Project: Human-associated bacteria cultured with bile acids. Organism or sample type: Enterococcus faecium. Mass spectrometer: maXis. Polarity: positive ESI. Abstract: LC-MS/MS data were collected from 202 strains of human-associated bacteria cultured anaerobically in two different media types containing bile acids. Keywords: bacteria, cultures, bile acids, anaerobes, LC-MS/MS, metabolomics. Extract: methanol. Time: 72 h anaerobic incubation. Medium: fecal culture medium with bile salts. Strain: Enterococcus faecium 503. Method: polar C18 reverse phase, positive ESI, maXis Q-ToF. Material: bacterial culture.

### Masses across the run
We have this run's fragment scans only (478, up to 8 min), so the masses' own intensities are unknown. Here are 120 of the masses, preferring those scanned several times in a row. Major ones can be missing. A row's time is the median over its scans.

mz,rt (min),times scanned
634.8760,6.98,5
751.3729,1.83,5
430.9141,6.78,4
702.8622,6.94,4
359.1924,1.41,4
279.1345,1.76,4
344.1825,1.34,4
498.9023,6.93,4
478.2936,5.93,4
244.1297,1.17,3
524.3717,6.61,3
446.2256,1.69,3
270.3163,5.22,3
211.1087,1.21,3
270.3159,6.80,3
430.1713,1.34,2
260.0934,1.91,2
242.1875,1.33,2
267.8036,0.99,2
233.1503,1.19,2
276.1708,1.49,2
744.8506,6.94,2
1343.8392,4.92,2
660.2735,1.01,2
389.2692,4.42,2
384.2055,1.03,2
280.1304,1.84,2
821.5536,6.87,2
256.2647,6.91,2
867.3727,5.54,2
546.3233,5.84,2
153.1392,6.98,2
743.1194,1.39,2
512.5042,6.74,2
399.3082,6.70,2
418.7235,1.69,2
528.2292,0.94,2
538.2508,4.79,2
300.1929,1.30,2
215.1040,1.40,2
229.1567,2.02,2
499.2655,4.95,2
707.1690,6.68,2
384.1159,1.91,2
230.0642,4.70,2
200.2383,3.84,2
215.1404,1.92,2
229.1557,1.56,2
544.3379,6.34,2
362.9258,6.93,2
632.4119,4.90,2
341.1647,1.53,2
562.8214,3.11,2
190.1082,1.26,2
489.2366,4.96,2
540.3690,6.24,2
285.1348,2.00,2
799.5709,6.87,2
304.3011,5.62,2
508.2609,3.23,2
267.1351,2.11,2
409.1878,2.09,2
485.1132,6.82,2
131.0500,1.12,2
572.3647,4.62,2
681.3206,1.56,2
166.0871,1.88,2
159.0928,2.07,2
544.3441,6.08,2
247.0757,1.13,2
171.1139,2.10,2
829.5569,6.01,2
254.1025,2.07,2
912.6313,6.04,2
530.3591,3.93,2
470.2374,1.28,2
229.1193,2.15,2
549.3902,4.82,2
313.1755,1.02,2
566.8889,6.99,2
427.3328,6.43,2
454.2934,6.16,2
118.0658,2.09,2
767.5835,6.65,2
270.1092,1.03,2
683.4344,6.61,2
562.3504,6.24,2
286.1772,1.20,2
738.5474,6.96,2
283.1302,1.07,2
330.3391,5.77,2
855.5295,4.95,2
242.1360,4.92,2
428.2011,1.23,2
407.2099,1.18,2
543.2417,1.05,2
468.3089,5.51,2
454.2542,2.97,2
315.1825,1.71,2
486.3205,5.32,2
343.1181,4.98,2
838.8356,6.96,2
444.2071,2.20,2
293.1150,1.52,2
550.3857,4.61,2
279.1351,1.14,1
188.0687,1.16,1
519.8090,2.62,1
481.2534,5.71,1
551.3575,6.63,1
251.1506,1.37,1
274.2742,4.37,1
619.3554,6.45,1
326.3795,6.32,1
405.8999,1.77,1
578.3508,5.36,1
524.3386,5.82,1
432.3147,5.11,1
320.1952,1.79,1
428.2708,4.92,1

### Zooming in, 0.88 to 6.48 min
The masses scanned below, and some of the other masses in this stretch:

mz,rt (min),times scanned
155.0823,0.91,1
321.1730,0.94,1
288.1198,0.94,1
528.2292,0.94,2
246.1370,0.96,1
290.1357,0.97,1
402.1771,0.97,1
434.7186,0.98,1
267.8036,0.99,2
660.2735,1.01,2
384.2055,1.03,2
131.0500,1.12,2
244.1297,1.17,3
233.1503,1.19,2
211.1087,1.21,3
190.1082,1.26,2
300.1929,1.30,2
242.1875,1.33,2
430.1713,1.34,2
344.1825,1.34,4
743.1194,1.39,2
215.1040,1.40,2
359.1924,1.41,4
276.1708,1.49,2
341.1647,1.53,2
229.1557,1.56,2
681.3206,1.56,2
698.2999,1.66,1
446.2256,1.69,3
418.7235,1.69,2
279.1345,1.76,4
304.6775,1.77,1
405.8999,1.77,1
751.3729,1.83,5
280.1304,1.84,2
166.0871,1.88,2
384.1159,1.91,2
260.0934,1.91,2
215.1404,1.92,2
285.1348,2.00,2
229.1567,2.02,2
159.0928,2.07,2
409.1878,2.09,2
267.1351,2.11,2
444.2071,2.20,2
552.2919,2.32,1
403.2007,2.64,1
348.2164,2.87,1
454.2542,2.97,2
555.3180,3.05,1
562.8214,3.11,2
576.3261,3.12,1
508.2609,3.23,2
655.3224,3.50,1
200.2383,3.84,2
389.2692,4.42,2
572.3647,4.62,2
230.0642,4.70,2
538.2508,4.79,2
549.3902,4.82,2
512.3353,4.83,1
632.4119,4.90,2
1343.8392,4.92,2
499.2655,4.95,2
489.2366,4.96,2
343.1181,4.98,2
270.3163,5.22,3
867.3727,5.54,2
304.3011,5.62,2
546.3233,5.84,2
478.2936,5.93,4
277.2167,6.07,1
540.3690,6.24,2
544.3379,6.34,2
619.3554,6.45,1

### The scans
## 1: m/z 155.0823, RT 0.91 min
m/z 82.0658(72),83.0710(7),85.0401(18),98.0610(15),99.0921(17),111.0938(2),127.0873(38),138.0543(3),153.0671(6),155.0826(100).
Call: [M+H]+ of C7H10N2O2; probably Cyclo-prolylglycine, O=C1NCC(=O)N2CCCC12 or a near isomer. Likely class: Carboxylic acids and derivatives.
Annotated peaks:
m/z 82.0658 C5H8N+ (C2H3NO2 lost)
m/z 85.0401 C3H5N2O+ (C4H6O lost)
m/z 98.0610 C5H8NO+ (C2H3NO lost)
m/z 99.0921 C5H11N2+ (C2O2 lost)
m/z 127.0873 C6H11N2O+ (CO lost)
m/z 155.0826 C7H11N2O2+ (precursor)

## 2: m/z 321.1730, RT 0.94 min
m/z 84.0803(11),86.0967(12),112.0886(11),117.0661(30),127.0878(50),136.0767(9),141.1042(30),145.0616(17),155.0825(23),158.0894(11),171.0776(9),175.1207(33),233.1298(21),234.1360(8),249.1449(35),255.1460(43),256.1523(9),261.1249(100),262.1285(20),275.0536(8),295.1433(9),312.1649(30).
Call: By mass alone: 127.0878 C6H11N2O+, 117.0661 C4H9N2O2+, 86.0967 C5H12N+, 84.0803 C5H10N+. Formula: undetermined. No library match.

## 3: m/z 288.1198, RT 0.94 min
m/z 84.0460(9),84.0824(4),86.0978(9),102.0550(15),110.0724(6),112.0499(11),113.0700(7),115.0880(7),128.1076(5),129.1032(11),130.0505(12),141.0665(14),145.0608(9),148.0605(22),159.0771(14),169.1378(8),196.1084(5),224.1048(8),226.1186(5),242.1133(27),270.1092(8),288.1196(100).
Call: Ion C11H18N3O6+, likely [M+H]+ of C11H17N3O6; structure open.
Chance of each structure for C11H17N3O6 [M+H]+:
2-[(2-oxopiperidin-3-yl)carbamoylamino]pentanedioic acid, O=C(O)CCC(NC(=O)NC1CCCNC1=O)C(=O)O 0.32
none of these 0.68
Annotated peaks:
m/z 86.0978 C5H12N+
m/z 102.0550 C4H8NO2+
m/z 110.0724 C5H8N3+
m/z 115.0880 C5H11N2O+
m/z 128.1076 C7H14NO+
m/z 129.1032 C6H13N2O+
m/z 130.0505 C5H8NO3+
m/z 141.0665 C6H9N2O2+
m/z 145.0608 C5H9N2O3+
m/z 148.0605 C5H10NO4+
m/z 159.0771 C6H11N2O3+
m/z 196.1084 C9H14N3O2+ (C2H4O4 lost)
m/z 224.1048 C10H14N3O3+ (CH2O2 + H2O lost)
m/z 226.1186 C10H16N3O3+ (CH2O3 lost)
m/z 270.1092 C11H16N3O5+ (H2O lost)
m/z 288.1196 C11H18N3O6+ (precursor)

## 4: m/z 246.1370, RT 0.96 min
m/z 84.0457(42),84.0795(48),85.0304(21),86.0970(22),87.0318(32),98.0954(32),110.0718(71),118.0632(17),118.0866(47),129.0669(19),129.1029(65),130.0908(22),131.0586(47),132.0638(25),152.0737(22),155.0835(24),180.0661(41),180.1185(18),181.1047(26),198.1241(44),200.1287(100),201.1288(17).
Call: By mass alone: 86.0970 C5H12N+, 84.0457 C4H6NO+. Formula: undetermined. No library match.

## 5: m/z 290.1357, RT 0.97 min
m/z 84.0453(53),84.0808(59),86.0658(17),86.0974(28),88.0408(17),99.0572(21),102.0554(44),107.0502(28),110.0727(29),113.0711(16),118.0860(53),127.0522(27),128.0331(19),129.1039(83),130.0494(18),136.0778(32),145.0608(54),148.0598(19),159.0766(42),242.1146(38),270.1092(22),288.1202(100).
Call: Ion formula probably C11H20N3O6+.
Chance of each structure for C11H19N3O6 [M+H]+:
Gly-Asp-Val, CC(C)C(NC(=O)C(CC(=O)O)NC(=O)CN)C(=O)O 0.09
Asp-Gly-Val, CC(C)C(NC(=O)CNC(=O)C(N)CC(=O)O)C(=O)O 0.06
CCCC(NC(=O)C(CC(=O)O)NC(=O)CN)C(=O)O (in silico) 0.04
none of these 0.81
Annotated peaks:
m/z 84.0453 C4H6NO+
m/z 84.0808 C5H10N+
m/z 86.0974 C5H12N+
m/z 88.0408 C3H6NO2+
m/z 102.0554 C4H8NO2+
m/z 107.0502 C7H7O+
m/z 110.0727 C5H8N3+
m/z 113.0711 C5H9N2O+
m/z 118.0860 C5H12NO2+
m/z 129.1039 C6H13N2O+
m/z 145.0608 C5H9N2O3+
m/z 159.0766 C6H11N2O3+
m/z 242.1146 C10H16N3O4+ (CH4O2 lost)

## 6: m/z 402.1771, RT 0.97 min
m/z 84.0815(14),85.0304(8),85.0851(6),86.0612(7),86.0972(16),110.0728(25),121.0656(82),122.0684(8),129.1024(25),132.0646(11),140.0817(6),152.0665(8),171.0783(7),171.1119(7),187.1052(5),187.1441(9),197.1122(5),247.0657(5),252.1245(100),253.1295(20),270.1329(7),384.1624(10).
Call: Ion formula probably C18H28NO9+. A better scan would help confirm this.
Annotated peaks:
m/z 84.0815 C5H10N+
m/z 86.0612 C4H8NO+
m/z 86.0972 C5H12N+
m/z 121.0656 C8H9O+
m/z 252.1245 C13H18NO4+

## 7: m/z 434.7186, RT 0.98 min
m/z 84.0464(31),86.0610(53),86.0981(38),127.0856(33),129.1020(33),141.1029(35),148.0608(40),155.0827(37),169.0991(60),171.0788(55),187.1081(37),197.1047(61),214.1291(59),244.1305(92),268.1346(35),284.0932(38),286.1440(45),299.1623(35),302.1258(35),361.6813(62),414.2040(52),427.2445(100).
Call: By mass alone: 86.0610 C4H8NO+. Formula: undetermined. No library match.

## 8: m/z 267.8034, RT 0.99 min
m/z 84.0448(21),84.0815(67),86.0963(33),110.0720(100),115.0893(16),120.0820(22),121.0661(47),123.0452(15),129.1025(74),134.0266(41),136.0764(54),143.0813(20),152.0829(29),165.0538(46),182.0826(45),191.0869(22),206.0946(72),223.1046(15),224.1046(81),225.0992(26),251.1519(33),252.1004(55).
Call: Formula: undetermined. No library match.

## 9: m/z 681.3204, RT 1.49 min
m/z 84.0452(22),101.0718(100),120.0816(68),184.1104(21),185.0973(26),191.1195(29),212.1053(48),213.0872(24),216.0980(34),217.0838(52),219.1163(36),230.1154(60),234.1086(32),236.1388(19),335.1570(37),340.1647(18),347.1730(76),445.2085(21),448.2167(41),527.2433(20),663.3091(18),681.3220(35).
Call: Ion C29H45N8O11+, likely [M+H]+ of C29H44N8O11; structure open. Likely class: Polypeptides.
Chance of each structure for C29H44N8O11 [M+H]+:
CC(NC(=O)C(N)Cc1ccccc1)C(=O)NC(CCC(N)=O)C(=O)NC(C(=O)NC(CCC(N)=O)C(=O)NC(CO)C(=O)O)C(C)O (in silico) 0.19
none of these 0.81
Annotated peaks:
m/z 84.0452 C4H6NO+
m/z 101.0718 C4H9N2O+
m/z 120.0816 C8H10N+
m/z 185.0973 C13H13O+
m/z 191.1195 C11H15N2O+
m/z 213.0872 C9H13N2O4+
m/z 340.1647 C14H22N5O5+
m/z 681.3220 C29H45N8O11+ (precursor)

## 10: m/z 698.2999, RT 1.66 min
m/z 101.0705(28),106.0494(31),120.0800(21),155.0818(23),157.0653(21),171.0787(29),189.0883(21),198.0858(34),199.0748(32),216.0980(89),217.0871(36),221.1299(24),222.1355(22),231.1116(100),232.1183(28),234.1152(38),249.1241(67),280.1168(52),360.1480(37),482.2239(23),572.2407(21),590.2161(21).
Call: Ion formula probably C29H44N7O13+.
Chance of each structure for C29H43N7O13 [M+H]+:
CC(O)C(N)C(=O)NC(C(=O)NC(CC(N)=O)C(=O)NC(Cc1ccccc1)C(=O)NC(C(=O)NC(CC(=O)O)C(=O)O)C(C)O)C(C)O 0.23
none of these 0.77
Annotated peaks:
m/z 155.0818 C7H11N2O2+
m/z 157.0653 C11H9O+
m/z 199.0748 C9H7N6+
m/z 217.0871 C13H13O3+
m/z 221.1299 C12H17N2O2+
m/z 232.1183 C10H18NO5+
m/z 234.1152 C13H16NO3+
m/z 249.1241 C13H17N2O3+
m/z 590.2161 C26H32N5O11+

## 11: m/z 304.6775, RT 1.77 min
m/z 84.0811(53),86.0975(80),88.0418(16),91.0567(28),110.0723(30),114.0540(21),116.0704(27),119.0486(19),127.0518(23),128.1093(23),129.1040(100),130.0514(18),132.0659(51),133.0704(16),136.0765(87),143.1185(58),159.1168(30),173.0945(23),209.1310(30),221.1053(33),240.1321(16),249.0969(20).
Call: By mass alone: 86.0975 C5H12N+, 84.0811 C5H10N+. Formula: undetermined. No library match.

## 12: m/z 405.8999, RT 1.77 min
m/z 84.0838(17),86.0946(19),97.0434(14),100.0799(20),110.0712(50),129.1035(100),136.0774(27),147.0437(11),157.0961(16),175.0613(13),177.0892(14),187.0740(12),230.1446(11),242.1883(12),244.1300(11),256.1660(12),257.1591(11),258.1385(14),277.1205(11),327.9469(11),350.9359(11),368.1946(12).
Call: By mass alone: 136.0774 C8H10NO+, 129.1035 C6H13N2O+, 110.0712 C5H8N3+. Formula: undetermined. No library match.

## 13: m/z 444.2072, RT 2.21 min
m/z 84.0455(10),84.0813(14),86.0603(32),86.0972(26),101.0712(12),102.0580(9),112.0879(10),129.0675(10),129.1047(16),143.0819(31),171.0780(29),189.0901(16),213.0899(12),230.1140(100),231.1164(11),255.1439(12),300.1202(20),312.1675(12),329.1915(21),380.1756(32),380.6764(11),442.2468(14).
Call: Precursor loses C5H8O4 to 312.1675. By mass alone: 143.0819 C6H11N2O2+, 101.0712 C4H9N2O+, 86.0972 C5H12N+, 86.0603 C4H8NO+, 84.0813 C5H10N+, 84.0455 C4H6NO+. Candidate ion formulas, none certain: C22H30N5O3S+ 0.10. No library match.

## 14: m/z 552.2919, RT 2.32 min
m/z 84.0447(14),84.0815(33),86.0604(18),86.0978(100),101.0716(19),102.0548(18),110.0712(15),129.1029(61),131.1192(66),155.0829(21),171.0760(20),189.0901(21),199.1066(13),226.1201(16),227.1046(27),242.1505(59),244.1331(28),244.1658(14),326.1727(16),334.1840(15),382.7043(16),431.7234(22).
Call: By mass alone: 131.1192 C6H15N2O+, 110.0712 C5H8N3+, 102.0548 C4H8NO2+, 101.0716 C4H9N2O+, 86.0978 C5H12N+, 86.0604 C4H8NO+, 84.0815 C5H10N+, 84.0447 C4H6NO+. Candidate ion formulas, none certain: C27H42N3O9+ 0.09. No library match.

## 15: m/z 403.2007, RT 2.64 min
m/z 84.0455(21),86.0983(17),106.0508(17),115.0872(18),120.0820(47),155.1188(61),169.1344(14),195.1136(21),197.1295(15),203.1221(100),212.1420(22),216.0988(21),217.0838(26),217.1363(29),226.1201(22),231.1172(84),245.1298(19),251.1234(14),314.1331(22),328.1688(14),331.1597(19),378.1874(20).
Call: Precursor loses C2H5NO2 to 328.1688. By mass alone: 120.0820 C8H10N+, 115.0872 C5H11N2O+, 106.0508 C3H8NO3+, 84.0455 C4H6NO+. Formula: undetermined. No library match.

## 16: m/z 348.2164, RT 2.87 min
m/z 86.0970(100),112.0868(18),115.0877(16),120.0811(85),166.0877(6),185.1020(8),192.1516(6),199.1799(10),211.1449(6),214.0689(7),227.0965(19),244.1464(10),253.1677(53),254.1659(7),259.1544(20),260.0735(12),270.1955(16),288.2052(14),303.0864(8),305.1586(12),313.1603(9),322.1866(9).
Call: By mass alone: 120.0811 C8H10N+, 115.0877 C5H11N2O+, 112.0868 C5H10N3+, 86.0970 C5H12N+. Formula: undetermined. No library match.

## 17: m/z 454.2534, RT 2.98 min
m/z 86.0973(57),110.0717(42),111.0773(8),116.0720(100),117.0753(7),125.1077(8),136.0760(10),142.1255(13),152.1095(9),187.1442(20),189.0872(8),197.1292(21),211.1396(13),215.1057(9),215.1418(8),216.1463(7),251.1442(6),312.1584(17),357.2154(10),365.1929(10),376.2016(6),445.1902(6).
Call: By mass alone: 125.1077 C7H13N2+, 116.0720 C5H10NO2+, 86.0973 C5H12N+. Formula: undetermined. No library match.

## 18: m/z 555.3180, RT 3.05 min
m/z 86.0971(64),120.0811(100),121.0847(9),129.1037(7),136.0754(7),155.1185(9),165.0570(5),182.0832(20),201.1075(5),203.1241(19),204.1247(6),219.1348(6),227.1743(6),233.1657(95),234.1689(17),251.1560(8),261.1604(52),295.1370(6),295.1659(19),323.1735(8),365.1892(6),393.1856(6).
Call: Ion C30H43N4O6+, likely [M+H]+ of C30H42N4O6; structure open.
Chance of each structure for C30H42N4O6 [M+H]+:
CC(C)CC(NC(=O)C(N)Cc1ccccc1)C(=O)NC(CC(C)C)C(=O)NC(Cc1ccc(O)cc1)C(=O)O (in silico) 0.07
CCC(C)C(NC(=O)C(N)Cc1ccccc1)C(=O)NC(CC(C)C)C(=O)NC(Cc1ccc(O)cc1)C(=O)O (in silico) 0.04
none of these 0.89
Annotated peaks:
m/z 86.0971 C5H12N+
m/z 120.0811 C8H10N+
m/z 129.1037 C6H13N2O+
m/z 155.1185 C8H15N2O+
m/z 182.0832 C9H12NO3+
m/z 219.1348 C9H19N2O4+
m/z 233.1657 C14H21N2O+
m/z 251.1560 C17H19N2+
m/z 261.1604 C15H21N2O2+
m/z 295.1659 C15H23N2O4+
m/z 323.1735 C15H23N4O4+
m/z 365.1892 C22H25N2O3+

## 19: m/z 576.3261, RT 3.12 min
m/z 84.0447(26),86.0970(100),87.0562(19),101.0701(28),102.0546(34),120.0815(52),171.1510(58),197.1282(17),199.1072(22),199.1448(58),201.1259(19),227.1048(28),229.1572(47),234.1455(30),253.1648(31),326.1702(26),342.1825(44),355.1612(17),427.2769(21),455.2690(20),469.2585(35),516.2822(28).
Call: By mass alone: 171.1510 C9H19N2O+, 120.0815 C8H10N+, 102.0546 C4H8NO2+, 87.0562 C3H7N2O+, 86.0970 C5H12N+, 84.0447 C4H6NO+. Formula: undetermined. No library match.

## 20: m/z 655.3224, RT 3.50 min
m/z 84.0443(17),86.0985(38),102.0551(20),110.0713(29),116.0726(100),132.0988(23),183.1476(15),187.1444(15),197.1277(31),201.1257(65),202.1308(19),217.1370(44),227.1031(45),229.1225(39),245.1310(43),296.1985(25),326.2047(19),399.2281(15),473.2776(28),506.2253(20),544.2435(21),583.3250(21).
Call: By mass alone: 110.0713 C5H8N3+, 102.0551 C4H8NO2+, 84.0443 C4H6NO+. Formula: undetermined. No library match.

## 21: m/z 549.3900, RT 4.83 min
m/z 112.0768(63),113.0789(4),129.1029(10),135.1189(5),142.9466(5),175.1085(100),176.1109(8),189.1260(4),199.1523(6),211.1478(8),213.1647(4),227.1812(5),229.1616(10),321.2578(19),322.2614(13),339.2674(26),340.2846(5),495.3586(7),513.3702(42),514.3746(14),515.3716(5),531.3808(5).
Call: Ion C31H53N2O6+, likely [M+H]+ of C31H52N2O6; structure open.
Chance of each structure for C31H52N2O6 [M+H]+:
CC(=O)NC(CCCNC(=O)CCC(C)C1CCC2C3CCC4CC(O)CCC4(C)C3CC(O)C12C)C(=O)O 0.17
CC(=O)NC(CCCNC(=O)CCC(C)C1CCC2C3C(O)CC4CC(O)CCC4(C)C3CCC12C)C(=O)O 0.14
CC(=O)NCCCC(NC(=O)CCC(C)C1CCC2C3CCC4CC(O)CCC4(C)C3CC(O)C12C)C(=O)O (in silico) 0.11
CC(=O)NC(CCCNC(=O)CCC(C)C1CCC2C3CC(O)C4CC(O)CCC4(C)C3CCC12C)C(=O)O 0.09
none of these 0.49
Annotated peaks:
m/z 112.0768 C6H10NO+
m/z 129.1029 C6H13N2O+
m/z 175.1085 C7H15N2O3+
m/z 227.1812 C17H23+
m/z 322.2614 C16H36NO5+
m/z 339.2674 C19H35N2O3+
m/z 340.2846 C20H38NO3+
m/z 513.3702 C31H49N2O4+ (2 H2O lost)
m/z 531.3808 C31H51N2O5+ (H2O lost)

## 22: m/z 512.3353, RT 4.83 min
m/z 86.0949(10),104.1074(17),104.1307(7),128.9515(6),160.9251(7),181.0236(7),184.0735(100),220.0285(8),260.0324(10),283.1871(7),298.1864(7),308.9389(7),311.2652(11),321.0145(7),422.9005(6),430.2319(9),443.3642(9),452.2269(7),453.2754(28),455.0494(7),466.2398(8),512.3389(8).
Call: The ion is C24H51NO8P+. Likely class: Glycerophospholipids.
Annotated peaks:
m/z 104.1074 C5H14NO+
m/z 184.0735 C5H15NO4P+
m/z 512.3389 C24H51NO8P+ (precursor)

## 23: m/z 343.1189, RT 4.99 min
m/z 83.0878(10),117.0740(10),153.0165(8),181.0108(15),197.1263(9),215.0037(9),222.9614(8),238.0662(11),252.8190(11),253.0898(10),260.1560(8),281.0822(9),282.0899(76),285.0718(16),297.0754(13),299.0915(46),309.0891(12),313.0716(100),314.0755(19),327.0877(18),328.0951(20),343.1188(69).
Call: Ion C19H19O6+, likely [M+H]+ of C19H18O6; structure open. Likely class: Flavonoids.
Annotated peaks:
m/z 281.0822 C17H13O4+ (C2H6O2 lost)
m/z 282.0899 C17H14O4+•
m/z 299.0915 C17H15O5+ (C2H4O lost)
m/z 313.0716 C17H13O6+ (C2H6 lost)
m/z 327.0877 C18H15O6+ (CH4 lost)
m/z 328.0951 C18H16O6+•
m/z 343.1188 C19H19O6+ (precursor)

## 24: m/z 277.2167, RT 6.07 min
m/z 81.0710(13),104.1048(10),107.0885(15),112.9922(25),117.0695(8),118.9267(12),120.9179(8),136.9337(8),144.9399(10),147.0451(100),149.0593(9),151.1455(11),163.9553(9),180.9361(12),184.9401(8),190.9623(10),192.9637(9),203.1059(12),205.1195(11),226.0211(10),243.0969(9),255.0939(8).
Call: Ion formula probably C18H29O2+.

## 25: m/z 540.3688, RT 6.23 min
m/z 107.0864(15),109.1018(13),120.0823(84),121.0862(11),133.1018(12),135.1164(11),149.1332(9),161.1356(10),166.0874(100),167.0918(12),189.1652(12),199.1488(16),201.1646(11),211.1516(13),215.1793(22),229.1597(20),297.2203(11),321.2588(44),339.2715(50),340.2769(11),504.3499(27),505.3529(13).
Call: Level 2: Phe-DCA | C33H49NO5 | [M+H]+ | CC(CCC(=O)NC(Cc1ccccc1)C(=O)O)C1CCC2C3CCC4CC(O)CCC4(C)C3CC(O)C12C Ambiguous: Phenylalanine conjugated chenodeoxycholic acid (CC(CCC(=O)NC(Cc1ccccc1)C(=O)O)C1CCC2C3C(O)CC4CC(O)CCC4(C)C3CCC12C) fits too.
Annotated peaks:
m/z 107.0864 C8H11+
m/z 109.1018 C8H13+
m/z 120.0823 C8H10N+
m/z 133.1018 C10H13+
m/z 149.1332 C11H17+
m/z 166.0874 C9H12NO2+
m/z 199.1488 C15H19+
m/z 201.1646 C15H21+
m/z 229.1597 C16H21O+
m/z 321.2588 C24H33+
m/z 339.2715 C24H35O+
m/z 504.3499 C33H46NO3+ (2 H2O lost)

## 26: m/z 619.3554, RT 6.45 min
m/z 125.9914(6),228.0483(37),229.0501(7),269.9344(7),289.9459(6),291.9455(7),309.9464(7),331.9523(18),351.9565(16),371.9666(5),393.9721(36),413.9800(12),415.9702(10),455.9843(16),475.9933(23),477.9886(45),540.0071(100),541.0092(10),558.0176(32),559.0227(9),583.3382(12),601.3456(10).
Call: Precursor loses H2O to 601.3456, 2 H2O to 583.3382. Formula: undetermined. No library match.

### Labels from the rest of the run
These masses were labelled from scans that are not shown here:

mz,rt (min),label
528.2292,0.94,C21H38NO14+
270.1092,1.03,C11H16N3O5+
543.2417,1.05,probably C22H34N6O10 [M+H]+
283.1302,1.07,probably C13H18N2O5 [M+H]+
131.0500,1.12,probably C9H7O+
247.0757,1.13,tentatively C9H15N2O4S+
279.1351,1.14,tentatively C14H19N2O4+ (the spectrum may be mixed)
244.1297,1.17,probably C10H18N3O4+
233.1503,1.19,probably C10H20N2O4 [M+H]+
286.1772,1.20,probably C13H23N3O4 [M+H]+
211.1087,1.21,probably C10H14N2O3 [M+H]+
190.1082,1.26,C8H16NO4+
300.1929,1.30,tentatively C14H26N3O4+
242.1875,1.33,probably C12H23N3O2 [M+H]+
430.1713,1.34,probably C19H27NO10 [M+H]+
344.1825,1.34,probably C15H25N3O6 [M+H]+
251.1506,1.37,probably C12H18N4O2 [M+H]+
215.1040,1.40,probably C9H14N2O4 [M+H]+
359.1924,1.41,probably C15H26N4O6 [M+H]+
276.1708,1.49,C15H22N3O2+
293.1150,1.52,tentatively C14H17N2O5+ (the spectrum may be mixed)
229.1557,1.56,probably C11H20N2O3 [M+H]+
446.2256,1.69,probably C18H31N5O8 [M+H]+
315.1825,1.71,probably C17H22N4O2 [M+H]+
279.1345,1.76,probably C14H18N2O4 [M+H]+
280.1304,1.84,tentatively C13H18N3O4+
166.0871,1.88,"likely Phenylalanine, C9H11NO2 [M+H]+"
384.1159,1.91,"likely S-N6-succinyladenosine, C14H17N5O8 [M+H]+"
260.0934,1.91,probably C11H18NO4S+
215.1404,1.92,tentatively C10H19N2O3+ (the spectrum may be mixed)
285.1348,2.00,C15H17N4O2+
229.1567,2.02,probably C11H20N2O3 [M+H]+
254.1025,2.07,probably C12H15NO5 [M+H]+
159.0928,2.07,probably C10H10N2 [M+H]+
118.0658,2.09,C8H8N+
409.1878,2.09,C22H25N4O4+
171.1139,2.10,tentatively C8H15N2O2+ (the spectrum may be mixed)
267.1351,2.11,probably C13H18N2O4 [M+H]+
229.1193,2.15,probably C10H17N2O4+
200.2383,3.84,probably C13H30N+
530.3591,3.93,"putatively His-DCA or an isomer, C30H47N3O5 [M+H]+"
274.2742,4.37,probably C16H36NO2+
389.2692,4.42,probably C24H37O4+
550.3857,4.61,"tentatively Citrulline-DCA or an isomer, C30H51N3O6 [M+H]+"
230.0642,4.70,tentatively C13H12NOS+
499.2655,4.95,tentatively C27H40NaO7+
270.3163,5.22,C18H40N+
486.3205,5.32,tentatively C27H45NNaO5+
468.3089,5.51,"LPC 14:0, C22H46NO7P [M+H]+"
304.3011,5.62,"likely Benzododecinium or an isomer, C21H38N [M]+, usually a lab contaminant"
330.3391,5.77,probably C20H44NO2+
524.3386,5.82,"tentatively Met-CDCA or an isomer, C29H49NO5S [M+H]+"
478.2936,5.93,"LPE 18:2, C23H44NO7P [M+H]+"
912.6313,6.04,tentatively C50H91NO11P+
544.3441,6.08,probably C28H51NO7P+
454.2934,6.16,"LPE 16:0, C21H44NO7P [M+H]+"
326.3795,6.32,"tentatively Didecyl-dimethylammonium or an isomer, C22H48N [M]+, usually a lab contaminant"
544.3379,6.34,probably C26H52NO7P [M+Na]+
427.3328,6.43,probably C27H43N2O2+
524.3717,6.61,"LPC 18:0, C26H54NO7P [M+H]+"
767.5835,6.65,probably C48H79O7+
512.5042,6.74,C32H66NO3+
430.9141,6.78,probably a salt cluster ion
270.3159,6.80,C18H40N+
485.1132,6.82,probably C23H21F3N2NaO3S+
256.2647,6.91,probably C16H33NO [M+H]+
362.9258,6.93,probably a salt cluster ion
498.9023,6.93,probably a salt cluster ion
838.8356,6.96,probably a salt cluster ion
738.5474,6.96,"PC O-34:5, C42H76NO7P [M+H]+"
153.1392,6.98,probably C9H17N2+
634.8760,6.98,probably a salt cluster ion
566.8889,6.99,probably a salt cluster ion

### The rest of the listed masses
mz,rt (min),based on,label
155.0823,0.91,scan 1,"likely Cyclo-prolylglycine or an isomer, C7H10N2O2 [M+H]+"
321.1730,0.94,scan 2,unassigned
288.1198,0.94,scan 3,probably C11H17N3O6 [M+H]+
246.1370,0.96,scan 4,unassigned
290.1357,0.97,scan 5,tentatively C11H20N3O6+
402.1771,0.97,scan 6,tentatively C18H28NO9+
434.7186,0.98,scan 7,unassigned
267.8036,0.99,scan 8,unassigned
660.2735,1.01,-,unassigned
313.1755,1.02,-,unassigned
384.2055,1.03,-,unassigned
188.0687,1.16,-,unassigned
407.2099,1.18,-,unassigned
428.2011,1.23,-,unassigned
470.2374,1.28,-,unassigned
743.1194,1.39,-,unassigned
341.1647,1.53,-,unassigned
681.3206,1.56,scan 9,probably C29H44N8O11 [M+H]+
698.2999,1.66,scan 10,tentatively C29H44N7O13+
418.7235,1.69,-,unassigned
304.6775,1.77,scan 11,unassigned
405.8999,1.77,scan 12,unassigned
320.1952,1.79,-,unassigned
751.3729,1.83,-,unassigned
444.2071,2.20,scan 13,unassigned
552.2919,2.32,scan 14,unassigned
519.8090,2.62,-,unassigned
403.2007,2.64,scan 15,unassigned
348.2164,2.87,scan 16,unassigned
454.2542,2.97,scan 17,unassigned
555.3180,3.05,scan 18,probably C30H42N4O6 [M+H]+
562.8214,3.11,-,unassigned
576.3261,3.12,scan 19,unassigned
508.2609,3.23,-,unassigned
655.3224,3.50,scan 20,unassigned
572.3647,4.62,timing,probably [M+Na]+ of the molecule that gives 550.3857 (tentatively Citrulline-DCA or an isomer)
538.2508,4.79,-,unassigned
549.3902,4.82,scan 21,probably C31H52N2O6 [M+H]+
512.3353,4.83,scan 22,C24H51NO8P+
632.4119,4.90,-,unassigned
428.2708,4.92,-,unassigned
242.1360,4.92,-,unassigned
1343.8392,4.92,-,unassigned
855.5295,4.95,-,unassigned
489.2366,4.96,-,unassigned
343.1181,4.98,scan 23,probably C19H18O6 [M+H]+
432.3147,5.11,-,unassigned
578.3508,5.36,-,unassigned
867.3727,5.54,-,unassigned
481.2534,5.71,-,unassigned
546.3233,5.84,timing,probably [M+Na]+ of the molecule that gives 524.3386 (tentatively Met-CDCA or an isomer)
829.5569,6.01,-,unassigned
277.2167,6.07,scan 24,tentatively C18H29O2+
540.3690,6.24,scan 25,"putatively Phe-DCA or an isomer, C33H49NO5 [M+H]+"
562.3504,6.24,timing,probably [M+Na]+ of the molecule that gives 540.3690 (putatively Phe-DCA or an isomer)
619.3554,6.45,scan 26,unassigned
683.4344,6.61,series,"probably a PEG-type polymer or detergent, one of a series 44.026 Da apart in neutral mass"
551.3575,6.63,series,"probably a PEG-type polymer or detergent, one of a series 44.026 Da apart in neutral mass"
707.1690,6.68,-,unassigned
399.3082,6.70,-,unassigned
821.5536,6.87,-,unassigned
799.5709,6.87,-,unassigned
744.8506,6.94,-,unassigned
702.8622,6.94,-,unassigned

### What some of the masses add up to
- At 4.61 min, 2 masses probably come from one molecule, tentatively Citrulline-DCA or an isomer (C30H51N3O6): 550.3857 [M+H]+ and 572.3647 [M+Na]+.
- At 5.82 min, 2 masses probably come from one molecule, tentatively Met-CDCA or an isomer (C29H49NO5S): 524.3386 [M+H]+ and 546.3233 [M+Na]+.
- At 6.24 min, 2 masses probably come from one molecule, putatively Phe-DCA or an isomer (C33H49NO5): 540.3690 [M+H]+ and 562.3504 [M+Na]+.